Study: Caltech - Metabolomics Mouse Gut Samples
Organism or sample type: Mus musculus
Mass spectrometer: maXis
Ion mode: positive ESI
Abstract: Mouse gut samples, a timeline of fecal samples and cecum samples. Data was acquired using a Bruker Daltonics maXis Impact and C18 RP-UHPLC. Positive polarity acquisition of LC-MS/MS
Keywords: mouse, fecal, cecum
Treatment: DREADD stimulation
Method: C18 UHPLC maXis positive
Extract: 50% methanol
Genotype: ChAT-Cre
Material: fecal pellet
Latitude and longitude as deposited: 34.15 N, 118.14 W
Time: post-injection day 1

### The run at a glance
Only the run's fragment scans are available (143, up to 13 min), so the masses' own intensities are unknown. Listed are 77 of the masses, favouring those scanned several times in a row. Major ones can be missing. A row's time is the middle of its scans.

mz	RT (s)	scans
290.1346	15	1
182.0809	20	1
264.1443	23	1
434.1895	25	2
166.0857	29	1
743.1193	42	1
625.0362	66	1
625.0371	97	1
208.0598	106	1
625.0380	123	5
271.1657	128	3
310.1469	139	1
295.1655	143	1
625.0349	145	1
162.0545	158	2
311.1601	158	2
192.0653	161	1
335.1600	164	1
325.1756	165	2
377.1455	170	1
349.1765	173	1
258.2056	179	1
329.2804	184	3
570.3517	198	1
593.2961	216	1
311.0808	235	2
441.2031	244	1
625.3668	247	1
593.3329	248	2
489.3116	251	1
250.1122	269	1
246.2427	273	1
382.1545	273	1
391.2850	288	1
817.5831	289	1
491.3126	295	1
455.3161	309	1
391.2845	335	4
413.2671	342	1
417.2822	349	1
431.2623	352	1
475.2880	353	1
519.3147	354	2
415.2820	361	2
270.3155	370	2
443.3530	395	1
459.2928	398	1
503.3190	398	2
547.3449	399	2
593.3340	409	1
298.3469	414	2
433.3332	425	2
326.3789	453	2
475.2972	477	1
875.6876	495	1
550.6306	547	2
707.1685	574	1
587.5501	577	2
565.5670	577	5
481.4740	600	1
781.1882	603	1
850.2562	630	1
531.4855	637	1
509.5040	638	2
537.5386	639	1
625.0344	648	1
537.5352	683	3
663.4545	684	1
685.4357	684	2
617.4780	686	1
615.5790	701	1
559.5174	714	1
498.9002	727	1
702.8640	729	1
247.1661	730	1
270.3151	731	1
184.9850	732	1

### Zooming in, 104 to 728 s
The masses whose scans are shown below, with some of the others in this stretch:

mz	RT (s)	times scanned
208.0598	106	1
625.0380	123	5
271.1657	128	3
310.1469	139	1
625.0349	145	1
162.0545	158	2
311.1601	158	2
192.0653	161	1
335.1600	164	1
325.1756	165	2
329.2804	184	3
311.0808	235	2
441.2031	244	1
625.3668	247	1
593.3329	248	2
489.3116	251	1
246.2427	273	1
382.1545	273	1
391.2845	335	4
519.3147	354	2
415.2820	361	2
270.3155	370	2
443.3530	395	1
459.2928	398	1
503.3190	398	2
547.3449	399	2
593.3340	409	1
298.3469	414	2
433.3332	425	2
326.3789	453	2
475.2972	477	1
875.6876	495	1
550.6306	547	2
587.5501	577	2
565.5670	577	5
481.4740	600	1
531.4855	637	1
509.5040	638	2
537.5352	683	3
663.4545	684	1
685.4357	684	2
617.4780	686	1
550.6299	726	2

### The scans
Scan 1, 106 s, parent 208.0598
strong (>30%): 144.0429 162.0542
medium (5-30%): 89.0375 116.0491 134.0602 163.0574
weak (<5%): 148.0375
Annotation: Losses from the precursor: CH2O2 to 162.0542, CH2O2 + H2O to 144.0429, C2H2O3 to 134.0602. Low-mass fragments fit 116.0491 C8H6N+. No confident formula. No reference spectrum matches.

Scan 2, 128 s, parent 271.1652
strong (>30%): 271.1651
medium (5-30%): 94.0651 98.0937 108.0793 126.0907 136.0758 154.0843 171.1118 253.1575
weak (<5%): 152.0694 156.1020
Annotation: Ion C13H23N2O4+, likely [M+H]+ of C13H22N2O4; structure open. A better scan would help confirm this. Confidence 0.73.
Peak formulas, by exact mass: 271.1651 = C13H23N2O4+ precursor; 171.1118 = C8H15N2O2+; 156.1020 = C8H14NO2+; 152.0694 = C8H10NO2+; 136.0758 = C8H10NO+; 126.0907 = C7H12NO+; 94.0651 = C6H8N+

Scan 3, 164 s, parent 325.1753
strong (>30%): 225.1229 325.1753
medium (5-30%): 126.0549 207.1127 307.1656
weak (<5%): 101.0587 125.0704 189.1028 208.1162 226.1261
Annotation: Ion C16H25N2O5+, likely [M+H]+ of C16H24N2O5; structure open. A better scan would help confirm this. Confidence 0.73.
Peak formulas, by exact mass: 325.1753 = C16H25N2O5+ precursor; 307.1656 = C16H23N2O4+ (H2O lost); 225.1229 = C11H17N2O3+; 207.1127 = C11H15N2O2+; 126.0549 = C6H8NO2+; 125.0704 = C6H9N2O+; 101.0587 = C5H9O2+
Structure candidates for C16H24N2O5 [M+H]+, most likely first: 0.09 Z-DAP(BOC)-OL, CC(C)(C)OC(=O)NCC(CO)NC(=O)OCc1ccccc1; 0.06 CC(C)(C)OC(=O)NC(CO)CNC(=O)OCc1ccccc1; 0.85 none of these

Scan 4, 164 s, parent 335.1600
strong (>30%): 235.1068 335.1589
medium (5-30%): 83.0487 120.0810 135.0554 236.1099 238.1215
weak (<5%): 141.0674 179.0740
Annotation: Formula candidates: C17H23N2O5+, score 0.73. If right, neutral C17H22N2O5, [M+H]+. If C17H23N2O5+: fragments: 238.1215 C16H16NO+, 235.1068 C12H15N2O3+, 135.0554 C7H7N2O+, 120.0810 C8H10N+, 83.0487 C5H7O+. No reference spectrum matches.

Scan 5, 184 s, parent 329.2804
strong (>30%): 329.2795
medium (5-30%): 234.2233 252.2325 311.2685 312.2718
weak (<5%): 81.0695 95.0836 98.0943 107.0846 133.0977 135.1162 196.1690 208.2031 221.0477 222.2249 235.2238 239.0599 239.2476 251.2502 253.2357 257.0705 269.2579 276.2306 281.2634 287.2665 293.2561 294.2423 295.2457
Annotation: Ion formula probably C18H37N2O3+. A better scan would help confirm this. Confidence 0.79.
Peak formulas, by exact mass: 329.2795 = C18H37N2O3+ precursor; 311.2685 = C18H35N2O2+ (H2O lost); 294.2423 = C18H32NO2+ (H2O + NH3 lost); 276.2306 = C18H30NO+ (2 H2O + NH3 lost); 269.2579 = C16H33N2O+ (C2H4O2 lost); 252.2325 = C16H30NO+ (C2H7NO2 lost); 239.2476 = C15H31N2+ (C3H6O3 lost); 196.1690 = C12H22NO+; 135.1162 = C10H15+; 133.0977 = C5H13N2O2+; 107.0846 = C8H11+; 81.0695 = C6H9+
Structure candidates for C18H36N2O3 [M+H]+, most likely first: 0.05 CCCCCCCCC(O)CC(=O)NCCCCCNC(C)=O (in silico); 0.05 CCCCCCCCCC(O)CC(=O)NCCCCNC(C)=O (in silico); 0.90 none of these

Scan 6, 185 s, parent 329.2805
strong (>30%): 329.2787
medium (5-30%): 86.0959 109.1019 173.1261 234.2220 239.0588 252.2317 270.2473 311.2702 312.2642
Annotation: Ion formula C18H37N2O3+; adduct and structure open. A better scan would help confirm this.

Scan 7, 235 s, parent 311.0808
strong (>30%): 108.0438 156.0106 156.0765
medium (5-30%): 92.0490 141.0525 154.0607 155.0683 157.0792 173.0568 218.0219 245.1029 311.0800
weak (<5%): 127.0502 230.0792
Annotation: [M+H]+ of C12H14N4O4S, probably Sulfadimethoxine, COc1cc(NS(=O)(=O)c2ccc(N)cc2)nc(OC)n1. Confidence 0.79.
Peak formulas, by exact mass: 311.0800 = C12H15N4O4S+ precursor; 245.1029 = C12H13N4O2+ (H2O2S lost); 218.0219 = C6H8N3O4S+ (*S(=O)(=O)Nc1cc(OC)nc(OC)n1); 156.0765 = C6H10N3O2+ (*Nc1cc(OC)nc(OC)n1); 156.0106 = C6H6NO2S+ (*S(=O)(=O)c1ccc(N)cc1); 154.0607 = C6H8N3O2+ (*Nc1cc(OC)nc(OC)n1); 127.0502 = C5H7N2O2+; 108.0438 = C6H6NO+; 92.0490 = C6H6N+ (*c1ccc(N)cc1)
Structure candidates for C12H14N4O4S [M+H]+, most likely first: 0.79 Sulfadimethoxine, COc1cc(NS(=O)(=O)c2ccc(N)cc2)nc(OC)n1; 0.09 sulphamoprine, COc1cc(OC)nc(NS(=O)(=O)c2ccc(N)cc2)n1; 0.05 Sulfadoxine, COc1ncnc(NS(=O)(=O)c2ccc(N)cc2)c1OC; 0.07 none of these

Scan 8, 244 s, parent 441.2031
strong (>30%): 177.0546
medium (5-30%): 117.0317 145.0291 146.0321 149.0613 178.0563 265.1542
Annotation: [M+H]+ of C24H28N2O6, probably Diferuloyl putrescine, COc1cc(C=CC(=O)NCCCCNC(=O)C=Cc2ccc(O)c(OC)c2)ccc1O. Confidence 0.85. Class: Cinnamic acids and derivatives.
Peak formulas, by exact mass: 265.1542 = C14H21N2O3+ (*NCCCCNC(=O)C=Cc1ccc(O)c(OC)c1); 177.0546 = C10H9O3+ feruloyl acylium
Structure candidates for C24H28N2O6 [M+H]+, most likely first: 0.85 Diferuloyl putrescine, COc1cc(C=CC(=O)NCCCCNC(=O)C=Cc2ccc(O)c(OC)c2)ccc1O; 0.15 none of these

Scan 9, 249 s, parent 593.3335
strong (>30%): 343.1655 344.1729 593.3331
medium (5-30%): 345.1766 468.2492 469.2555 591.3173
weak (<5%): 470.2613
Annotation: Ion C33H45N4O6+, likely [M+H]+ of C33H44N4O6; structure open. Confidence 0.73.
Peak formulas, by exact mass: 593.3331 = C33H45N4O6+ precursor; 344.1729 = C19H24N2O4+•; 343.1655 = C19H23N2O4+
Structure candidates for C33H44N4O6 [M+H]+, most likely first: 0.16 CCC1=C(C)C(Cc2[nH]c(C=C3N=C(CC4NC(=O)C(C)C4CC)C(C)=C3CCC(=O)O)c(CCC(=O)O)c2C)NC1=O (in silico); 0.84 none of these

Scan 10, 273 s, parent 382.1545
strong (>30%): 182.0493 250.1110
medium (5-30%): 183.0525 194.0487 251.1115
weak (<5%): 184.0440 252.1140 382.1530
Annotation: [M+H]+ of C16H23N5O4S, probably CSc1nc(NCC=C(C)C)c2ncn(C3OC(CO)C(O)C3O)c2n1. Confidence 0.74. Class: Purine nucleosides.
Peak formulas, by exact mass: 382.1530 = C16H24N5O4S+ precursor; 250.1110 = C11H16N5S+ (*n1cnc2c(NCC=C(C)C)nc(SC)nc21); 194.0487 = C7H8N5S+; 182.0493 = C6H8N5S+
Structure candidates for C16H23N5O4S [M+H]+, most likely first: 0.74 CSc1nc(NCC=C(C)C)c2ncn(C3OC(CO)C(O)C3O)c2n1; 0.26 none of these

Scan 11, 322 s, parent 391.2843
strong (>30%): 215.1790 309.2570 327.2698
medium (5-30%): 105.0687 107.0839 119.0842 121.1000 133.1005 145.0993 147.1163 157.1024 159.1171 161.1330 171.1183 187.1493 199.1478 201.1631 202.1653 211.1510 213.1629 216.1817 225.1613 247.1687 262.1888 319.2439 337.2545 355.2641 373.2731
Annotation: Ion formula C24H39O4+; adduct and structure open. A better scan would help confirm this. Confidence 0.96.
Peak formulas, by exact mass: 373.2731 = C24H37O3+ (H2O lost); 309.2570 = C23H33+; 247.1687 = C16H23O2+; 215.1790 = C16H23+; 213.1629 = C16H21+; 201.1631 = C15H21+; 199.1478 = C15H19+; 159.1171 = C12H15+; 147.1163 = C11H15+; 133.1005 = C10H13+; 121.1000 = C9H13+; 105.0687 = C8H9+

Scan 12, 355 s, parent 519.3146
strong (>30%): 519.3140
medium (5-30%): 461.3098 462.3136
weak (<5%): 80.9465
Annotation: Tentatively CCCCCCCCOCCOCCOCCOCCOCCOCCOCCOCC(=O)O (C24H48O10, [M+Na]+). A better scan would help confirm this. Confidence 0.54.
Peak formulas, by exact mass: 519.3140 = C24H48NaO10+ precursor; 461.3098 = C24H45O8+
Structure candidates for C24H48O10 [M+Na]+, most likely first: 0.54 CCCCCCCCOCCOCCOCCOCCOCCOCCOCCOCC(=O)O; 0.46 none of these

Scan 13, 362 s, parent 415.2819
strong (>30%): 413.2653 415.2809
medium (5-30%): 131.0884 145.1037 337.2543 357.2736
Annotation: Ion formula C24H40NaO4+; adduct and structure open. A better scan would help confirm this.

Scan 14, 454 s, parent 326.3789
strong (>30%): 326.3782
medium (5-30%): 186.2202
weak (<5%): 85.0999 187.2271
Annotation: Tentatively Didecyl-dimethylammonium, CCCCCCCCCC[N+](C)(C)CCCCCCCCCC or a related isomer (C22H48N, [M]+). Confidence 0.66.
Peak formulas, by exact mass: 326.3782 = C22H48N+ precursor; 186.2202 = C12H28N+

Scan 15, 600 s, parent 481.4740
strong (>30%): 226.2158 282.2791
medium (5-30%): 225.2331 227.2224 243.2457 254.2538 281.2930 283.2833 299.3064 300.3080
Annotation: Formula candidates: C30H61N2O2+, score 0.29. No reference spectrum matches.

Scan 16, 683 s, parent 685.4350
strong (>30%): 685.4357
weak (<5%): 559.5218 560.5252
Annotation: Ion formula C42H63NaO4P+; adduct and structure open. This ion alone may not settle the call.

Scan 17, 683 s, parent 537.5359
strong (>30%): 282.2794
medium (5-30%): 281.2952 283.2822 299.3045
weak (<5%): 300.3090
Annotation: Tentatively N-[2-(hexadecanoylamino)ethyl]hexadecanamide, CCCCCCCCCCCCCCCC(=O)NCCNC(=O)CCCCCCCCCCCCCCC or a related isomer (C34H68N2O2, [M+H]+). Confidence 0.68.
Peak formulas, by exact mass: 299.3045 = C18H39N2O+; 282.2794 = C18H36NO+; 281.2952 = C18H37N2+

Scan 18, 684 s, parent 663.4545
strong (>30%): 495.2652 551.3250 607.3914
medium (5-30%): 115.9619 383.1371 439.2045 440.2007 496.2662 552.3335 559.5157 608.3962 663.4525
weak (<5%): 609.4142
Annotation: Level 2: Tris(2,4-di-tert-butylphenyl)phosphate | C42H63O4P | [M+H]+ | c1cc(C(C)(C)C)cc(C(C)(C)C)c1OP(=O)(Oc1ccc(C(C)(C)C)cc1C(C)(C)C)Oc1ccc(C(C)(C)C)cc1C(C)(C)C.
Peak formulas, by exact mass: 663.4525 = C42H64O4P+ precursor; 607.3914 = C38H56O4P+ (C4H8 lost); 552.3335 = C34H49O4P+•; 551.3250 = C34H48O4P+; 495.2652 = C30H40O4P+

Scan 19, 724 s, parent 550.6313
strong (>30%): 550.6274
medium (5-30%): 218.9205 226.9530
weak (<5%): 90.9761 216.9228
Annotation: Likely inorganic or metal-containing ion. Confidence 0.80.

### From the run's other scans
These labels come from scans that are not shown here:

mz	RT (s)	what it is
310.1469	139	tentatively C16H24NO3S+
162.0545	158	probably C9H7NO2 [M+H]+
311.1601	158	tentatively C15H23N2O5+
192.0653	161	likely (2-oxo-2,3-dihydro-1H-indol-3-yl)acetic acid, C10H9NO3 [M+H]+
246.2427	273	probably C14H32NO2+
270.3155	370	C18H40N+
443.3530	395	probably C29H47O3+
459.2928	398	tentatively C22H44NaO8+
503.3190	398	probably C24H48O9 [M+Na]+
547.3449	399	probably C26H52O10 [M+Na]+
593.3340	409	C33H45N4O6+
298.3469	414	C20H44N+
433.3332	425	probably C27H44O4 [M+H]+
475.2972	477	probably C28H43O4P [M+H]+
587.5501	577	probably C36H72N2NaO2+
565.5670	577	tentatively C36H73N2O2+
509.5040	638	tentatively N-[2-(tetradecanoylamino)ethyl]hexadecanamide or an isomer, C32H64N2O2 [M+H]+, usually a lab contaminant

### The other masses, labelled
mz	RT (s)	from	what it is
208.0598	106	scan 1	unknown
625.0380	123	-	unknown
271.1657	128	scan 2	probably C13H22N2O4 [M+H]+
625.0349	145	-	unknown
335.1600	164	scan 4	unknown
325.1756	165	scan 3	probably C16H24N2O5 [M+H]+
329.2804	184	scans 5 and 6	tentatively C18H37N2O3+
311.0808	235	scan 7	likely Sulfadimethoxine, C12H14N4O4S [M+H]+, often an added standard
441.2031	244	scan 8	likely Diferuloyl putrescine, C24H28N2O6 [M+H]+
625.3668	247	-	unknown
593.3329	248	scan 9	probably C33H44N4O6 [M+H]+
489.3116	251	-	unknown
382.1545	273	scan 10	likely CSc1nc(NCC=C(C)C)c2ncn(C3OC(CO)C(O)C3O)c2n1, C16H23N5O4S [M+H]+
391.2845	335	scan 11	probably C24H39O4+
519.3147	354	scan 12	tentatively CCCCCCCCOCCOCCOCCOCCOCCOCCOCCOCC(=O)O, C24H48O10 [M+Na]+, usually a lab contaminant
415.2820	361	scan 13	probably C24H40NaO4+
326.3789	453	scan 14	tentatively Didecyl-dimethylammonium or an isomer, C22H48N [M]+, usually a lab contaminant
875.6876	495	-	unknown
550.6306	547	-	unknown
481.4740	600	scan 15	unknown
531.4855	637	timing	probably [M+Na]+ of the molecule that gives 509.5040 (C32H64N2O2), usually a lab contaminant
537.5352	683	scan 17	tentatively N-[2-(hexadecanoylamino)ethyl]hexadecanamide or an isomer, C34H68N2O2 [M+H]+, usually a lab contaminant
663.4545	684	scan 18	putatively Tris(2,4-di-tert-butylphenyl)phosphate, C42H63O4P [M+H]+, usually a lab contaminant
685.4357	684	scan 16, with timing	probably [M+Na]+ of the molecule that gives 663.4545 (putatively Tris(2,4-di-tert-butylphenyl)phosphate), usually a lab contaminant
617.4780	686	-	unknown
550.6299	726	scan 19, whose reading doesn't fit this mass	unknown

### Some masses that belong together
- At 638 s, 2 masses probably come from one molecule, tentatively N-[2-(tetradecanoylamino)ethyl]hexadecanamide or an isomer (C32H64N2O2), usually a lab contaminant: 509.5040 [M+H]+ and 531.4855 [M+Na]+.
- At 684 s, 2 masses probably come from one molecule, putatively Tris(2,4-di-tert-butylphenyl)phosphate (C42H63O4P), usually a lab contaminant: 663.4545 [M+H]+ and 685.4357 [M+Na]+.